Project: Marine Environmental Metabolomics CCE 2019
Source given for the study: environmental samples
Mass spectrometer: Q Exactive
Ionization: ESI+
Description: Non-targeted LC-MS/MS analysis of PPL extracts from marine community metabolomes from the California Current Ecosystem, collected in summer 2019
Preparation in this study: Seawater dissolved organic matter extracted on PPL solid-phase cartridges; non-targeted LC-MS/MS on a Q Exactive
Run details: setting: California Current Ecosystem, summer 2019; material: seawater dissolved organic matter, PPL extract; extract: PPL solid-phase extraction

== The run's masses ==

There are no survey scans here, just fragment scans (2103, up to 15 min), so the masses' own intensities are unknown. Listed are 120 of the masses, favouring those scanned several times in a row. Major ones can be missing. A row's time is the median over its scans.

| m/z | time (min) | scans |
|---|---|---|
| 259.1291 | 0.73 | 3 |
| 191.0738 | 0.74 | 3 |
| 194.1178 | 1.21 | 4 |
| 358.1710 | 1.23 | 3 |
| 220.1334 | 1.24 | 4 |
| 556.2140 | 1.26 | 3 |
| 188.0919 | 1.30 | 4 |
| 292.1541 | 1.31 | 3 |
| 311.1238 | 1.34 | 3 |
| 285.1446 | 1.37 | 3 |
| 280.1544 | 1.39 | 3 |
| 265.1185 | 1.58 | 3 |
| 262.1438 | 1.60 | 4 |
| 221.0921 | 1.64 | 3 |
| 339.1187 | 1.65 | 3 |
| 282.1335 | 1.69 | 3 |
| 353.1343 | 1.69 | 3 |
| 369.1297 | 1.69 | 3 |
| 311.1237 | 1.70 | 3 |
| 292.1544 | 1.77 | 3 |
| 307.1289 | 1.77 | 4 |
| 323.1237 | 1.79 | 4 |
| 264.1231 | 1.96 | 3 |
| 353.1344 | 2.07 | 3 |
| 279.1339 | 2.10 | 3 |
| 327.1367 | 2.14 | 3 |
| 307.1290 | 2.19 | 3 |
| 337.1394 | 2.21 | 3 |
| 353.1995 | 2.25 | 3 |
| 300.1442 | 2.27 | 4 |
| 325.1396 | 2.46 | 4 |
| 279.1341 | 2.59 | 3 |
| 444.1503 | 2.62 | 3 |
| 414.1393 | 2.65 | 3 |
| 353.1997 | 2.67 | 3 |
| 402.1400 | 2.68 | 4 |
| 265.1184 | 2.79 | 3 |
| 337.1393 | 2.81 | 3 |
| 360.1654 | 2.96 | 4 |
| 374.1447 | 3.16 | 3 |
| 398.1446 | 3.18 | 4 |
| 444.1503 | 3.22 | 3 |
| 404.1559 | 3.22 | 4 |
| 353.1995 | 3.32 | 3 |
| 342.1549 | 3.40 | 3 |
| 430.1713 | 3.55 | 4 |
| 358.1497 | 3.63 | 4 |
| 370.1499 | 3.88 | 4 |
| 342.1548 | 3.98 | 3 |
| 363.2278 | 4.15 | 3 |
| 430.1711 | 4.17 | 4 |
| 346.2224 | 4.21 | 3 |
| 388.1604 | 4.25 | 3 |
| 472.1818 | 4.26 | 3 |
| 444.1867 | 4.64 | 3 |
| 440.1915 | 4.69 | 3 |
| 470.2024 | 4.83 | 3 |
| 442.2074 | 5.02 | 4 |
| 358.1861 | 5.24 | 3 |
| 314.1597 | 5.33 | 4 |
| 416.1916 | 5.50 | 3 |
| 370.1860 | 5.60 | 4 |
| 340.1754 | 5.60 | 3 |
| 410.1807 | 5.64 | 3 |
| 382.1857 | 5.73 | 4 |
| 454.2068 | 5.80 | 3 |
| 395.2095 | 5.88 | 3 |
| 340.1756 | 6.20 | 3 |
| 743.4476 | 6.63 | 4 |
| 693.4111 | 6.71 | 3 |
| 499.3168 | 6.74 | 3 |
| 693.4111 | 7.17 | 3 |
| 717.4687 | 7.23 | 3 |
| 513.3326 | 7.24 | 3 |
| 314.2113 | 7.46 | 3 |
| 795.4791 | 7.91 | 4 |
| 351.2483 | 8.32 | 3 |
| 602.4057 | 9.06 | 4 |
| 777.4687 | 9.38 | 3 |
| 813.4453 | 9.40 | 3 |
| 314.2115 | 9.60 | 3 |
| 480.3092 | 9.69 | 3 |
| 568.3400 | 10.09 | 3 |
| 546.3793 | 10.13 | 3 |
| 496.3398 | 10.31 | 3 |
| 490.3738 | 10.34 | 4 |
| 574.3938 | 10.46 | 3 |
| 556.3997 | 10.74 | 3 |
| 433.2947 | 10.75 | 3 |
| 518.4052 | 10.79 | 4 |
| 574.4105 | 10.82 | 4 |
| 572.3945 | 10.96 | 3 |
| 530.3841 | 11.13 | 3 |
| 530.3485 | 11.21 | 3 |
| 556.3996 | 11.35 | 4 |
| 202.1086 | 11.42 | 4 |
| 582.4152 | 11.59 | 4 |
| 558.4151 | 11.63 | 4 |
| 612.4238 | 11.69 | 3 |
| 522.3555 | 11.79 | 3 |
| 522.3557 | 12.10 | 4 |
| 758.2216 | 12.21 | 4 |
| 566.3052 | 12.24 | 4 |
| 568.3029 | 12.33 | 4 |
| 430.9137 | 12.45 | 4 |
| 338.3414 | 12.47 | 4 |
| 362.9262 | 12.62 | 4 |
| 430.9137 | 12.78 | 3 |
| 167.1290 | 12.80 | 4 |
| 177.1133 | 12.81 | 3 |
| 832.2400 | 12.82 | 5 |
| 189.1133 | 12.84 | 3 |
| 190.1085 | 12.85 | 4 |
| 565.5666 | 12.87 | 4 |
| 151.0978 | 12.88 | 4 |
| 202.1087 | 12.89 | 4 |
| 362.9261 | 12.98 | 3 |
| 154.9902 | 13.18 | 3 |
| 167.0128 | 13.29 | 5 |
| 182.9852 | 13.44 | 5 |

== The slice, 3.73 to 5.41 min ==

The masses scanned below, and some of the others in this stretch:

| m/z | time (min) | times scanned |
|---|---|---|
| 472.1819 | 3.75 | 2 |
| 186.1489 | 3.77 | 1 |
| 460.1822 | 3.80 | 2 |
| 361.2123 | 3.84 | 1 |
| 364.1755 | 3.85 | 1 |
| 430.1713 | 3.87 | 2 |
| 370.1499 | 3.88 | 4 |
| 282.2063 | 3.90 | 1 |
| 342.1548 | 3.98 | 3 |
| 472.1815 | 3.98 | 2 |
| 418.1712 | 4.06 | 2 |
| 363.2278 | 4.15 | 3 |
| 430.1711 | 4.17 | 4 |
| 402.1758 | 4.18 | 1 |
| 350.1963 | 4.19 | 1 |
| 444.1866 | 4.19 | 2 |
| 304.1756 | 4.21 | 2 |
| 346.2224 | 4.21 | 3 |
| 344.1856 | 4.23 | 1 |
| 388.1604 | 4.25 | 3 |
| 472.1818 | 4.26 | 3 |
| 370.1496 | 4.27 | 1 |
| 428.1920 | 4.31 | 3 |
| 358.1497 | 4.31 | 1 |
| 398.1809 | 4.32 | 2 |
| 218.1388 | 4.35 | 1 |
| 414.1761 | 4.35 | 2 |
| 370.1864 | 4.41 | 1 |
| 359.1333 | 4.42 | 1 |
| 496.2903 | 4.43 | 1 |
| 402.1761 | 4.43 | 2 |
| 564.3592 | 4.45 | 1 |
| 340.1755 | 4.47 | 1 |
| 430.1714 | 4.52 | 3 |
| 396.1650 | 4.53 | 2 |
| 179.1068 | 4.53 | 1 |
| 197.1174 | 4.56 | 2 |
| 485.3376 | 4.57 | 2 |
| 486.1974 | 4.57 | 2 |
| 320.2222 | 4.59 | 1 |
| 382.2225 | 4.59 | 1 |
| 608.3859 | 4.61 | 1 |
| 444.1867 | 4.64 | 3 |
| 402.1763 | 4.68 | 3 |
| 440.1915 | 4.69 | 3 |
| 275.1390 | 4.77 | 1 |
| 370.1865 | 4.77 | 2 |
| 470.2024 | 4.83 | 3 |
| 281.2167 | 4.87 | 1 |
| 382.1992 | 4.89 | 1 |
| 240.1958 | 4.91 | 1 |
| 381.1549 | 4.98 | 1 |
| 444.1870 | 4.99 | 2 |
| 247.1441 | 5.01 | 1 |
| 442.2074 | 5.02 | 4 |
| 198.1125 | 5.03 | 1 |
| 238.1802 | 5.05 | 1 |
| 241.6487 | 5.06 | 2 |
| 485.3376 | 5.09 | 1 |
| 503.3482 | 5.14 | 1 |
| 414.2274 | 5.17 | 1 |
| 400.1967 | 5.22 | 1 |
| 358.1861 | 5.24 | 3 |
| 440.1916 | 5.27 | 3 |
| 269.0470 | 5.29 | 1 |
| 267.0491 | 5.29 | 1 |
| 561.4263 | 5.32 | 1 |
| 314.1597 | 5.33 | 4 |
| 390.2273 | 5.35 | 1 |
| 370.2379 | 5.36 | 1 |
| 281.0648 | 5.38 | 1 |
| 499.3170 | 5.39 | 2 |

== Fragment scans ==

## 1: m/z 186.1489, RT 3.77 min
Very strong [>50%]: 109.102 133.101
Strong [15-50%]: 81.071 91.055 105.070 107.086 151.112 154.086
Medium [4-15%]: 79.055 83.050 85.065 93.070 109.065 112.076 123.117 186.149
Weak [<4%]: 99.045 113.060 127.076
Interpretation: The ion is C10H20NO2+. Estimated probability 1.00.
Peaks: 79.055 C6H7+; 81.071 C6H9+ (loss of C4H11NO2); 83.050 C5H7O+ (loss of C5H13NO); 85.065 C5H9O+ (loss of C5H11NO); 91.055 C7H7+; 93.070 C7H9+; 105.070 C8H9+; 107.086 C8H11+; 109.065 C7H9O+; 109.102 C8H13+ (loss of C2H7NO2); 123.117 C9H15+ (loss of CH5NO2); 151.112 C10H15O+ (loss of H2O + NH3); 186.149 precursor

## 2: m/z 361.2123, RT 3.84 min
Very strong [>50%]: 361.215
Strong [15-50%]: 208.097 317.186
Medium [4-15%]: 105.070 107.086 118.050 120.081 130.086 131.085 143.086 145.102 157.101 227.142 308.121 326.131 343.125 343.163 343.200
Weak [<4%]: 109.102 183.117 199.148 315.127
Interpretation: Ion C20H29N2O4+, likely [M+H]+ of C20H28N2O4; structure open. Estimated probability 0.71.
Peaks: 105.070 C8H9+; 107.086 C8H11+; 109.102 C8H13+; 118.050 C4H8NO3+; 120.081 C8H10N+; 130.086 C6H12NO2+; 131.085 C10H11+; 143.086 C11H11+; 157.101 C12H13+; 183.117 C14H15+ (loss of C6H14N2O4); 199.148 C15H19+ (loss of C5H10N2O4); 208.097 C11H14NO3+ (loss of C9H15NO); 361.215 precursor

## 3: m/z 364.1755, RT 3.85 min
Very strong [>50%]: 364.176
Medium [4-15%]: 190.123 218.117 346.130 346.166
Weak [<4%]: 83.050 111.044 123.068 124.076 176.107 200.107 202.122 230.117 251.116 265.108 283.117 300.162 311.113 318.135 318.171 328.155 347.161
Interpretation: The ion is C19H26NO6+. Estimated probability 0.99.
Peaks: 83.050 C5H7O+; 111.044 C6H7O2+; 123.068 C7H9NO+•; 124.076 C7H10NO+; 176.107 C11H14NO+ (loss of C8H12O5); 190.123 C12H16NO+ (loss of C7H10O5); 200.107 C13H14NO+ (loss of C6H12O5); 202.122 C13H16NO+ (loss of C6H10O5); 218.117 C13H16NO2+ (loss of C6H10O4); 251.116 C13H17NO4+•; 265.108 C14H17O5+ (loss of C5H9NO); 318.135 C17H20NO5+ (loss of C2H6O); 318.171 C18H24NO4+ (loss of CH2O2); 328.155 C19H22NO4+ (loss of 2 H2O); 346.166 C19H24NO5+ (loss of H2O); 364.176 precursor

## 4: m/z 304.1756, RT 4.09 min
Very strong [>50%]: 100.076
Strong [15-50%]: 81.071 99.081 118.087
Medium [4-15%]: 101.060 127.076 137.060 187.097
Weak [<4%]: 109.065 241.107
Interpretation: The ion is C14H26NO6+. Estimated probability 0.93.
Peaks: 81.071 C6H9+; 99.081 C6H11O+; 100.076 C5H10NO+; 101.060 C5H9O2+; 118.087 C5H12NO2+ (loss of C9H14O4); 127.076 C7H11O2+ (loss of C7H15NO4); 137.060 C8H9O2+; 187.097 C9H15O4+ (loss of C5H11NO2)

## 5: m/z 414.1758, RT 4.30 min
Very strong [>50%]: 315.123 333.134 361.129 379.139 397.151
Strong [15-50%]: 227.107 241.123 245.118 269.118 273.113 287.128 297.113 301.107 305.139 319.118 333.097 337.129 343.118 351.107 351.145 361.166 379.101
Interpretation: Ion C19H28NO9+, likely [M+NH4]+ of C19H24O9; structure open. Estimated probability 0.97.
Peaks: 227.107 C15H15O2+; 241.123 C16H17O2+; 245.118 C15H17O3+ (loss of C4H11NO6); 269.118 C17H17O3+; 273.113 C16H17O4+; 287.128 C17H19O4+; 297.113 C18H17O4+; 301.107 C17H17O5+; 305.139 C17H21O5+ (loss of C2H7NO4); 315.123 C18H19O5+; 319.118 C17H19O6+; 333.097 C17H17O7+; 333.134 C18H21O6+; 337.129 C17H21O7+ (loss of C2H7NO2); 343.118 C19H19O6+; 351.145 C18H23O7+ (loss of CH5NO2); 361.129 C19H21O7+ (loss of 2 H2O + NH3); 379.139 C19H23O8+ (loss of H2O + NH3); 397.151 C19H25O9+ (loss of NH3)

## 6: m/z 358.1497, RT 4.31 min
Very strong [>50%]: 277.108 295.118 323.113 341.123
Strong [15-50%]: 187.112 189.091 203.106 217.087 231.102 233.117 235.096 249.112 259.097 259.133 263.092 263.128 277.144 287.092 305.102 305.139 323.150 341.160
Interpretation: Ion C16H24NO8+, likely [M+NH4]+ of C16H20O8; structure open. Estimated probability 0.96.
Peaks: 187.112 C13H15O+ (loss of C3H9NO7); 189.091 C12H13O2+ (loss of C4H11NO6); 217.087 C13H13O3+; 231.102 C14H15O3+; 233.117 C14H17O3+ (loss of C2H7NO5); 249.112 C14H17O4+ (loss of C2H7NO4); 259.097 C15H15O4+; 263.092 C14H15O5+; 263.128 C15H19O4+ (loss of CH5NO4); 277.108 C15H17O5+; 287.092 C16H15O5+; 295.118 C15H19O6+ (loss of CH5NO2); 305.102 C16H17O6+ (loss of 2 H2O + NH3); 323.113 C16H19O7+ (loss of H2O + NH3); 341.123 C16H21O8+ (loss of NH3)

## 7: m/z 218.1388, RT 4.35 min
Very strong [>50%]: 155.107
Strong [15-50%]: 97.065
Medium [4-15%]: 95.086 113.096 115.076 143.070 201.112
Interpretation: The ion is C10H20NO4+. Estimated probability 1.00.
Peaks: 95.086 C7H11+ (loss of C3H9NO4); 97.065 C6H9O+ (loss of C4H11NO3); 113.096 C7H13O+ (loss of C3H7NO3); 115.076 C6H11O2+ (loss of C4H9NO2); 143.070 C7H11O3+ (loss of C3H9NO); 155.107 C9H15O2+ (loss of CH5NO2); 201.112 C10H17O4+ (loss of NH3)

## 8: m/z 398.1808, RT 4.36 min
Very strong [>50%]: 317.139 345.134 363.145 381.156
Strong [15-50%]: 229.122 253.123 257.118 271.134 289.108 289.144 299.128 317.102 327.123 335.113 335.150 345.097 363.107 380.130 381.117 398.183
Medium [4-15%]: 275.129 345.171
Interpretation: Ion C19H28NO8+, likely [M+NH4]+ of C19H24O8; structure open. Estimated probability 0.99.
Peaks: 229.122 C15H17O2+ (loss of C4H11NO6); 253.123 C17H17O2+; 257.118 C16H17O3+; 271.134 C17H19O3+; 275.129 C16H19O4+ (loss of C3H9NO4); 289.108 C16H17O5+; 289.144 C17H21O4+ (loss of C2H7NO4); 299.128 C18H19O4+; 317.102 C17H17O6+; 317.139 C18H21O5+; 327.123 C19H19O5+; 335.113 C17H19O7+; 335.150 C18H23O6+ (loss of CH5NO2); 345.134 C19H21O6+ (loss of 2 H2O + NH3); 363.145 C19H23O7+ (loss of H2O + NH3); 381.156 C19H25O8+ (loss of NH3); 398.183 precursor

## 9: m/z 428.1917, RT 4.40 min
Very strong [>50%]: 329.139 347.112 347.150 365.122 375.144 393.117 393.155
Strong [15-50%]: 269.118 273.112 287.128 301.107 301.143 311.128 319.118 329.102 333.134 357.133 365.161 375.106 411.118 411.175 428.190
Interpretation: Ion C20H30NO9+, likely [M+NH4]+ of C20H26O9; structure open. Estimated probability 0.97.
Peaks: 269.118 C17H17O3+; 287.128 C17H19O4+; 301.107 C17H17O5+; 311.128 C19H19O4+; 319.118 C17H19O6+; 329.139 C19H21O5+; 333.134 C18H21O6+; 347.150 C19H23O6+; 365.161 C19H25O7+ (loss of CH5NO2); 375.144 C20H23O7+ (loss of 2 H2O + NH3); 393.155 C20H25O8+ (loss of H2O + NH3); 428.190 precursor

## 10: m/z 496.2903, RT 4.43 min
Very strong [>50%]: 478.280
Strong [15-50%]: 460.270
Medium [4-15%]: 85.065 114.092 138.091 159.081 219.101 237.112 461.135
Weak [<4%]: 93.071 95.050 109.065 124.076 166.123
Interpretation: The ion is C26H42NO8+. Estimated probability 1.00.
Peaks: 85.065 C5H9O+; 114.092 C6H12NO+; 138.091 C8H12NO+; 159.081 C11H11O+; 460.270 C26H38NO6+ (loss of 2 H2O); 478.280 C26H40NO7+ (loss of H2O)

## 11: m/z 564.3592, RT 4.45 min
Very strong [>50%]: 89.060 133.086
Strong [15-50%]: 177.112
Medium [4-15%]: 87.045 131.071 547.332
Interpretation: Neutral formula C24H50O13 ([M+NH4]+); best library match dodecaethylene glycol, SMILES OCCOCCOCCOCCOCCOCCOCCOCCOCCOCCOCCOCCO. (Organic oxygen compounds / Organooxygen compounds).
Peaks: 87.045 C4H7O2+; 89.060 C4H9O2+ (*CCOCCO); 131.071 C6H11O3+; 177.112 C8H17O4+ (*CCOCCOCCOCCO)

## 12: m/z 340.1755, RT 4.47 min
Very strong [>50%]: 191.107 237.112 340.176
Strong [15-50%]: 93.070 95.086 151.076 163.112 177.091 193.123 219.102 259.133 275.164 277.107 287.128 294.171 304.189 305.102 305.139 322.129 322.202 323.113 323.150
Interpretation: The ion is C17H26NO6+. Estimated probability 1.00.
Peaks: 93.070 C7H9+; 95.086 C7H11+; 151.076 C9H11O2+ (loss of C8H15NO4); 163.112 C11H15O+ (loss of C6H11NO5); 177.091 C11H13O2+ (loss of C6H13NO4); 191.107 C12H15O2+ (loss of C5H11NO4); 193.123 C12H17O2+ (loss of C5H9NO4); 219.102 C13H15O3+ (loss of C4H11NO3); 237.112 C13H17O4+ (loss of C4H9NO2); 259.133 C16H19O3+; 277.107 C15H17O5+; 294.171 C16H24NO4+ (loss of CH2O2); 305.139 C17H21O5+ (loss of H2O + NH3); 323.150 C17H23O6+ (loss of NH3); 340.176 precursor

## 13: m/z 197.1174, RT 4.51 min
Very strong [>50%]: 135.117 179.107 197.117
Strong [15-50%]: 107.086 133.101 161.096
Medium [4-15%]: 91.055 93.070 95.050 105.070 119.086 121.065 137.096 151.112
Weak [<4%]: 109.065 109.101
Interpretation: Level 2: Loliolide | C11H16O3 | [M+H]+ | CC1(C)CC(O)CC2(C)OC(=O)C=C12. Compound class: Organoheterocyclic compounds > Benzofurans.
Peaks: 91.055 C7H7+ (loss of C4H10O3); 93.070 C7H9+ (loss of C4H8O3); 95.050 C6H7O+ (loss of C5H10O2); 105.070 C8H9+ (loss of C3H8O3); 107.086 C8H11+ (loss of C3H6O3); 109.065 C7H9O+ (loss of C4H8O2); 109.101 C8H13+ (loss of C3H4O3); 119.086 C9H11+ (loss of C2H6O3); 121.065 C8H9O+ (loss of C3H8O2); 135.117 C10H15+ (loss of CH2O3); 137.096 C9H13O+ (loss of C2H4O2); 151.112 C10H15O+ (loss of CH2O2); 161.096 C11H13O+ (loss of 2 H2O); 179.107 C11H15O2+ (loss of H2O); 197.117 precursor

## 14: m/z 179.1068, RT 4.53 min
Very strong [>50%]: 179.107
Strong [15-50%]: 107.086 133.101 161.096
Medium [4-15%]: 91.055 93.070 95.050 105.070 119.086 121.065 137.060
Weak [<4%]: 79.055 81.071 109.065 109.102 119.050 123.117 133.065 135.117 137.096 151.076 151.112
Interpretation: Appears at about the same time as scan 13, and the two masses fit one molecule, C11H16O3, as [M+H]+ there and [M+H-H2O]+ here. So this ion is probably C11H15O2+.
Peaks: 79.055 C6H7+ (loss of C5H8O2); 81.071 C6H9+ (loss of C5H6O2); 91.055 C7H7+ (loss of C4H8O2); 93.070 C7H9+ (loss of C4H6O2); 95.050 C6H7O+ (loss of C5H8O); 105.070 C8H9+ (loss of C3H6O2); 107.086 C8H11+ (loss of C3H4O2); 109.065 C7H9O+ (loss of C4H6O); 109.102 C8H13+ (loss of C3H2O2); 119.050 C8H7O+ (loss of C3H8O); 119.086 C9H11+ (loss of C2H4O2); 121.065 C8H9O+ (loss of C3H6O); 123.117 C9H15+ (loss of C2O2); 133.065 C9H9O+ (loss of C2H6O); 135.117 C10H15+ (loss of CO2); 137.060 C8H9O2+ (loss of C3H6); 137.096 C9H13O+ (loss of C2H2O); 151.076 C9H11O2+ (loss of C2H4); 151.112 C10H15O+ (loss of CO); 161.096 C11H13O+ (loss of H2O); 179.107 precursor

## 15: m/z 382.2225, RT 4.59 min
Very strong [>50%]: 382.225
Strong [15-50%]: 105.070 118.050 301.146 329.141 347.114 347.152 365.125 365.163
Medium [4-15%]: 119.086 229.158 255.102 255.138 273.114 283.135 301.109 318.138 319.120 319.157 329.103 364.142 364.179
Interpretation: Fragments with one fitting formula: 119.086 C9H11+, 118.050 C4H8NO3+, 105.070 C8H9+.

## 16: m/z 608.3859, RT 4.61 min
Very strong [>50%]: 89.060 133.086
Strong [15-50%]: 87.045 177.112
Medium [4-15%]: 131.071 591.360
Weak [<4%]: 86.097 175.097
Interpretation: C26H54O14, [M+NH4]+: HO-PEG13-OH or an isomer (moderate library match). OCCOCCOCCOCCOCCOCCOCCOCCOCCOCCOCCOCCOCCO.
Peaks: 87.045 C4H7O2+; 89.060 C4H9O2+; 177.112 C8H17O4+

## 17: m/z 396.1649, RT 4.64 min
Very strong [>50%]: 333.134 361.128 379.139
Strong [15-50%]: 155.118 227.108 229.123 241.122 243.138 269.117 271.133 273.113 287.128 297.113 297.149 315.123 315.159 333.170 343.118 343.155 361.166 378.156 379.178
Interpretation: The ion is C19H26NO8+. Estimated probability 0.99.
Peaks: 227.108 C15H15O2+ (loss of C4H11NO6); 229.123 C15H17O2+ (loss of C4H9NO6); 241.122 C16H17O2+ (loss of C3H9NO6); 243.138 C16H19O2+ (loss of C3H7NO6); 269.117 C17H17O3+; 271.133 C17H19O3+ (loss of C2H7NO5); 273.113 C16H17O4+ (loss of C3H9NO4); 297.113 C18H17O4+; 315.123 C18H19O5+; 333.134 C18H21O6+ (loss of CH5NO2); 343.118 C19H19O6+ (loss of 2 H2O + NH3); 361.128 C19H21O7+ (loss of H2O + NH3); 378.156 C19H24NO7+ (loss of H2O); 379.139 C19H23O8+ (loss of NH3)

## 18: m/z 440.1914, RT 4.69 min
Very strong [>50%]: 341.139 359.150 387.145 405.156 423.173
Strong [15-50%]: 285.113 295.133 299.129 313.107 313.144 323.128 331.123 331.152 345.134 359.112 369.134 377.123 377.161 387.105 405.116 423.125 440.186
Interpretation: Ion C21H30NO9+, likely [M+NH4]+ of C21H26O9; structure open. Estimated probability 0.95.
Peaks: 295.133 C19H19O3+; 299.129 C18H19O4+; 313.144 C19H21O4+; 323.128 C20H19O4+; 341.139 C20H21O5+; 345.134 C19H21O6+; 359.150 C20H23O6+; 369.134 C21H21O6+; 377.161 C20H25O7+ (loss of CH5NO2); 387.145 C21H23O7+ (loss of 2 H2O + NH3); 405.156 C21H25O8+ (loss of H2O + NH3)

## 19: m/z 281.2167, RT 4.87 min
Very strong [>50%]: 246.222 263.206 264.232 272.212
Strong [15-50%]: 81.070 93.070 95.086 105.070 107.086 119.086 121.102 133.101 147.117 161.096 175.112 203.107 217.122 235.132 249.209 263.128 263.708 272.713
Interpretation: Mass differences fit H2O to 263.206. Fragments with one fitting formula: 81.070 C6H9+.

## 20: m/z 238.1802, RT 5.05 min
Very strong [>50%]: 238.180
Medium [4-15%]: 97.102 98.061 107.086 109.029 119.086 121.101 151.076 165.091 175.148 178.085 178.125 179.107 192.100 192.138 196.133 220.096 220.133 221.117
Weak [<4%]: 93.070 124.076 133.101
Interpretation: The ion is C14H24NO2+. Estimated probability 0.94.
Peaks: 93.070 C7H9+ (loss of C7H15NO2); 97.102 C7H13+ (loss of C7H11NO2); 98.061 C5H8NO+ (loss of C9H16O); 107.086 C8H11+ (loss of C6H13NO2); 109.029 C6H5O2+ (loss of C8H19N); 119.086 C9H11+ (loss of C5H13NO2); 121.101 C9H13+ (loss of C5H11NO2); 124.076 C7H10NO+ (loss of C7H14O); 151.076 C9H11O2+ (loss of C5H13N); 165.091 C10H13O2+ (loss of C4H11N); 175.148 C13H19+ (loss of CH5NO2); 179.107 C11H15O2+ (loss of C3H9N); 192.138 C12H18NO+ (loss of C2H6O); 196.133 C11H18NO2+ (loss of C3H6); 238.180 precursor

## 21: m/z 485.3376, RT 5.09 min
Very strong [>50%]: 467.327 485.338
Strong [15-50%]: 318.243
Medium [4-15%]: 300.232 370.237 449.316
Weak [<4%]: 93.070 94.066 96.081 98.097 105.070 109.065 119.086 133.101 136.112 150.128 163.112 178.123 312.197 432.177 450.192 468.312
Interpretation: The ion is C29H45N2O4+. Estimated probability 0.93.
Peaks: 93.070 C7H9+; 96.081 C6H10N+; 98.097 C6H12N+; 119.086 C9H11+; 136.112 C9H14N+; 150.128 C10H16N+; 163.112 C11H15O+; 300.232 C20H30NO+ (loss of C9H15NO3); 318.243 C20H32NO2+ (loss of C9H13NO2); 467.327 C29H43N2O3+ (loss of H2O); 468.312 C29H42NO4+ (loss of NH3); 485.338 precursor

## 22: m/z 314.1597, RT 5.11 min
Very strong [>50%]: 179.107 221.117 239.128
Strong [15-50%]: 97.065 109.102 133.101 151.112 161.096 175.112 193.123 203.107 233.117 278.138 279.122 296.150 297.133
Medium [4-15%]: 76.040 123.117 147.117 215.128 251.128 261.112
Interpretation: The ion is C15H24NO6+. Estimated probability 0.99.
Peaks: 76.040 C2H6NO2+; 97.065 C6H9O+; 109.102 C8H13+; 123.117 C9H15+ (loss of C6H9NO6); 147.117 C11H15+ (loss of C4H9NO6); 151.112 C10H15O+ (loss of C5H9NO5); 161.096 C11H13O+ (loss of C4H11NO5); 175.112 C12H15O+ (loss of C3H9NO5); 179.107 C11H15O2+ (loss of C4H9NO4); 193.123 C12H17O2+ (loss of C3H7NO4); 203.107 C13H15O2+; 215.128 C11H19O4+ (loss of C4H5NO2); 221.117 C13H17O3+ (loss of C2H7NO3); 233.117 C14H17O3+; 239.128 C13H19O4+ (loss of C2H5NO2); 251.128 C14H19O4+ (loss of CH5NO2); 296.150 C15H22NO5+ (loss of H2O)

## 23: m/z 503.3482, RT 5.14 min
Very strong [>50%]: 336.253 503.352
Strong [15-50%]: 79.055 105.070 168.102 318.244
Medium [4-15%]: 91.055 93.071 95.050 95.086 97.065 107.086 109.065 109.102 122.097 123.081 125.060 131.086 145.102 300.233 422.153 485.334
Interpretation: The ion is C29H47N2O5+. Estimated probability 0.97.
Peaks: 79.055 C6H7+; 91.055 C7H7+; 93.071 C7H9+; 95.050 C6H7O+; 95.086 C7H11+; 97.065 C6H9O+; 105.070 C8H9+; 107.086 C8H11+; 109.065 C7H9O+; 109.102 C8H13+; 122.097 C8H12N+; 123.081 C8H11O+; 125.060 C7H9O2+; 131.086 C10H11+; 168.102 C9H14NO2+; 300.233 C20H30NO+; 318.244 C20H32NO2+ (loss of C9H15NO3); 336.253 C20H34NO3+ (loss of C9H13NO2); 503.352 precursor

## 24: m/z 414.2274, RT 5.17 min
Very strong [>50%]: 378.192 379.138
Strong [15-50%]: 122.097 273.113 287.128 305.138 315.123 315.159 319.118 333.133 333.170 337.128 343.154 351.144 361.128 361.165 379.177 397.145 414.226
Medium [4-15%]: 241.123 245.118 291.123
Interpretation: Fragments with one fitting formula: 122.097 C8H12N+.

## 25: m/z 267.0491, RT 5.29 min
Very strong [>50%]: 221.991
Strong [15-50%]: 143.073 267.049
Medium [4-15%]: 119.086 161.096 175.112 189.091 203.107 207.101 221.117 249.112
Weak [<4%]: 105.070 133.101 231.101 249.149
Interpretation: Ion C12H16BrN2+, likely [M+H]+ of C12H15BrN2; structure open. Estimated probability 0.97. Likely class: Indoles and derivatives.
Peaks: 119.086 C9H11+ (loss of C3H5BrN2); 143.073 C10H9N+•; 221.991 C10H9BrN+ (loss of C2H7N); 267.049 precursor

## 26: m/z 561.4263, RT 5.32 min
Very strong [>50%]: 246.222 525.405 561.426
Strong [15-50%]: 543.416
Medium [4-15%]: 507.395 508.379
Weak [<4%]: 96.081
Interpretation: Ion C33H57N2O5+, likely [M+H]+ of C33H56N2O5; structure open. Estimated probability 0.81.
Peaks: 96.081 C6H10N+; 246.222 C17H28N+; 507.395 C33H51N2O2+ (loss of 3 H2O); 508.379 C33H50NO3+ (loss of 2 H2O + NH3); 525.405 C33H53N2O3+ (loss of 2 H2O); 543.416 C33H55N2O4+ (loss of H2O); 561.426 precursor

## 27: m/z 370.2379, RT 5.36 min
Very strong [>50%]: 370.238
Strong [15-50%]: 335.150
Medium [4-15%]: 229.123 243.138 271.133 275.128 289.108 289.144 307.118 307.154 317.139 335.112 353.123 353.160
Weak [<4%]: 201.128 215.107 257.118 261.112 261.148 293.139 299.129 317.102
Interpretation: Best ion formula, uncertain: C23H32NO3+.

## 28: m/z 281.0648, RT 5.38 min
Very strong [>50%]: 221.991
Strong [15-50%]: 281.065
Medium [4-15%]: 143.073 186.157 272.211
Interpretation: The ion is C13H18BrN2+. Estimated probability 0.99.
Candidates for C13H18BrN2 [M]+, with the chance of each: 2-(5-bromo-1H-indol-3-yl)ethyl-trimethylazanium, C[N+](C)(C)CCc1c[nH]c2ccc(Br)cc12 0.07; C[N+](C)(C)CCc1c[nH]c2cc(Br)ccc12 (in silico) 0.06; not listed 0.87
Peaks: 143.073 C10H9N+•; 221.991 C10H9BrN+ (loss of C3H9N); 281.065 precursor

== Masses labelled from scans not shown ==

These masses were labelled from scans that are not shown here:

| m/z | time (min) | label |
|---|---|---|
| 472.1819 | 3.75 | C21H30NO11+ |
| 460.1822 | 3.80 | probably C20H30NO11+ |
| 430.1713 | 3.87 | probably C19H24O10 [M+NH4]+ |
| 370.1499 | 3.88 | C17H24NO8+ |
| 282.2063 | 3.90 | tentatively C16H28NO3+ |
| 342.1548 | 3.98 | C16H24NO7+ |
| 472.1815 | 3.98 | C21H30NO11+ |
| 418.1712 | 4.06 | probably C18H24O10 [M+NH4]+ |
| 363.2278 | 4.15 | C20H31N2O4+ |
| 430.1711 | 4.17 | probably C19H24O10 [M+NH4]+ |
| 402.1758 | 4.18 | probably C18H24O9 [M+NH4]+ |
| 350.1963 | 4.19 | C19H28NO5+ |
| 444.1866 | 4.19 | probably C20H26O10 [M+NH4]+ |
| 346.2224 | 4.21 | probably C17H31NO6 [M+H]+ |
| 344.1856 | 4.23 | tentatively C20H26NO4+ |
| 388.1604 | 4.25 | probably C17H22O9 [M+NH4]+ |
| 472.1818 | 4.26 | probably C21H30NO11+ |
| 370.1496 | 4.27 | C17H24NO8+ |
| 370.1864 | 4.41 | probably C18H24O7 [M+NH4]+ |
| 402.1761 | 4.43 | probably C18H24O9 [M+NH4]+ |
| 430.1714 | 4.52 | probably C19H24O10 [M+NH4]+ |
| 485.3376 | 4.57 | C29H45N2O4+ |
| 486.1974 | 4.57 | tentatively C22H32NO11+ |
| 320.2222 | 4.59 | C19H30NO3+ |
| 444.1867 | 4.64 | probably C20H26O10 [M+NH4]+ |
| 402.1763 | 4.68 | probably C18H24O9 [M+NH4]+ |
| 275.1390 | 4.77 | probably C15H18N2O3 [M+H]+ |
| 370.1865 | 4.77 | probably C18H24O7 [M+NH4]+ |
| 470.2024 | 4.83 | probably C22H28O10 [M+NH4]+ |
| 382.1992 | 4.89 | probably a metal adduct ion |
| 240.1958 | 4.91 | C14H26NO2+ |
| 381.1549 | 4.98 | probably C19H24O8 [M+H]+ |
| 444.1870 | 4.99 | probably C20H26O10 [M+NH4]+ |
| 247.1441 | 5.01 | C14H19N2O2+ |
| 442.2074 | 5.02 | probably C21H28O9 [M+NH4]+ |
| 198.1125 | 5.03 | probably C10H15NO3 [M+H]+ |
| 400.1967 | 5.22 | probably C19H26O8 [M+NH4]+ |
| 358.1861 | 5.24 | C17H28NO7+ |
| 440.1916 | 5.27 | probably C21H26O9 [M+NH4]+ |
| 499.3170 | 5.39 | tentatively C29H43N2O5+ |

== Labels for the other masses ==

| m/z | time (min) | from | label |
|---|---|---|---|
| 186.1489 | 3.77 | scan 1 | C10H20NO2+ |
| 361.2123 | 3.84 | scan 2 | probably C20H28N2O4 [M+H]+ |
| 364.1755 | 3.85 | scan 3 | C19H26NO6+ |
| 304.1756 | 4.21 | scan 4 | C14H26NO6+ |
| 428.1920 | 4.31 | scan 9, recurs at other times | probably C20H26O9 [M+NH4]+ (perhaps background, or a peak's tail) |
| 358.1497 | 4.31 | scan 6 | probably C16H20O8 [M+NH4]+ |
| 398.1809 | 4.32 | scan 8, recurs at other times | probably C19H24O8 [M+NH4]+ (perhaps background, or a peak's tail) |
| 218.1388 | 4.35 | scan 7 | C10H20NO4+ |
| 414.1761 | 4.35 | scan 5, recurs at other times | probably C19H24O9 [M+NH4]+ (perhaps background, or a peak's tail) |
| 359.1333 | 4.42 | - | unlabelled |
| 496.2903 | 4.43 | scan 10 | C26H42NO8+ |
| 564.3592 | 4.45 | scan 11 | putatively dodecaethylene glycol, C24H50O13 [M+NH4]+, usually a lab contaminant |
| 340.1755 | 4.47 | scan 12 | C17H26NO6+ |
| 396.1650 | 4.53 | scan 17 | C19H26NO8+ |
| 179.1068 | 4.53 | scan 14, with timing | probably [M+H-H2O]+ of the molecule that gives 197.1174 (putatively Loliolide) |
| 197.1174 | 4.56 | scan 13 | putatively Loliolide, C11H16O3 [M+H]+ |
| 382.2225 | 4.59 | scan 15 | unlabelled |
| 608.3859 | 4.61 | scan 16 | tentatively HO-PEG13-OH or an isomer, C26H54O14 [M+NH4]+, usually a lab contaminant |
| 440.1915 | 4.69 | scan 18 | probably C21H26O9 [M+NH4]+ |
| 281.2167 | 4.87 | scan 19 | unlabelled |
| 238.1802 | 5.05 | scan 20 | C14H24NO2+ |
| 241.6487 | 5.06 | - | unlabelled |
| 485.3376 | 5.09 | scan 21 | C29H45N2O4+ |
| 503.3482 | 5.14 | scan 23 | C29H47N2O5+ |
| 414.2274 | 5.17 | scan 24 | unlabelled |
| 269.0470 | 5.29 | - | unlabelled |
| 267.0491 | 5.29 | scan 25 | probably C12H15BrN2 [M+H]+ |
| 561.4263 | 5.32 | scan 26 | probably C33H56N2O5 [M+H]+ |
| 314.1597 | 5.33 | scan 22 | C15H24NO6+ |
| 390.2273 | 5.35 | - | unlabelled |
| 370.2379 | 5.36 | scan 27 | tentatively C23H32NO3+ |
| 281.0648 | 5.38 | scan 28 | C13H18BrN2+ |

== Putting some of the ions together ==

- At 4.56 min, 2 masses probably come from one molecule, putatively Loliolide (C11H16O3): 197.1174 [M+H]+ and 179.1068 [M+H-H2O]+.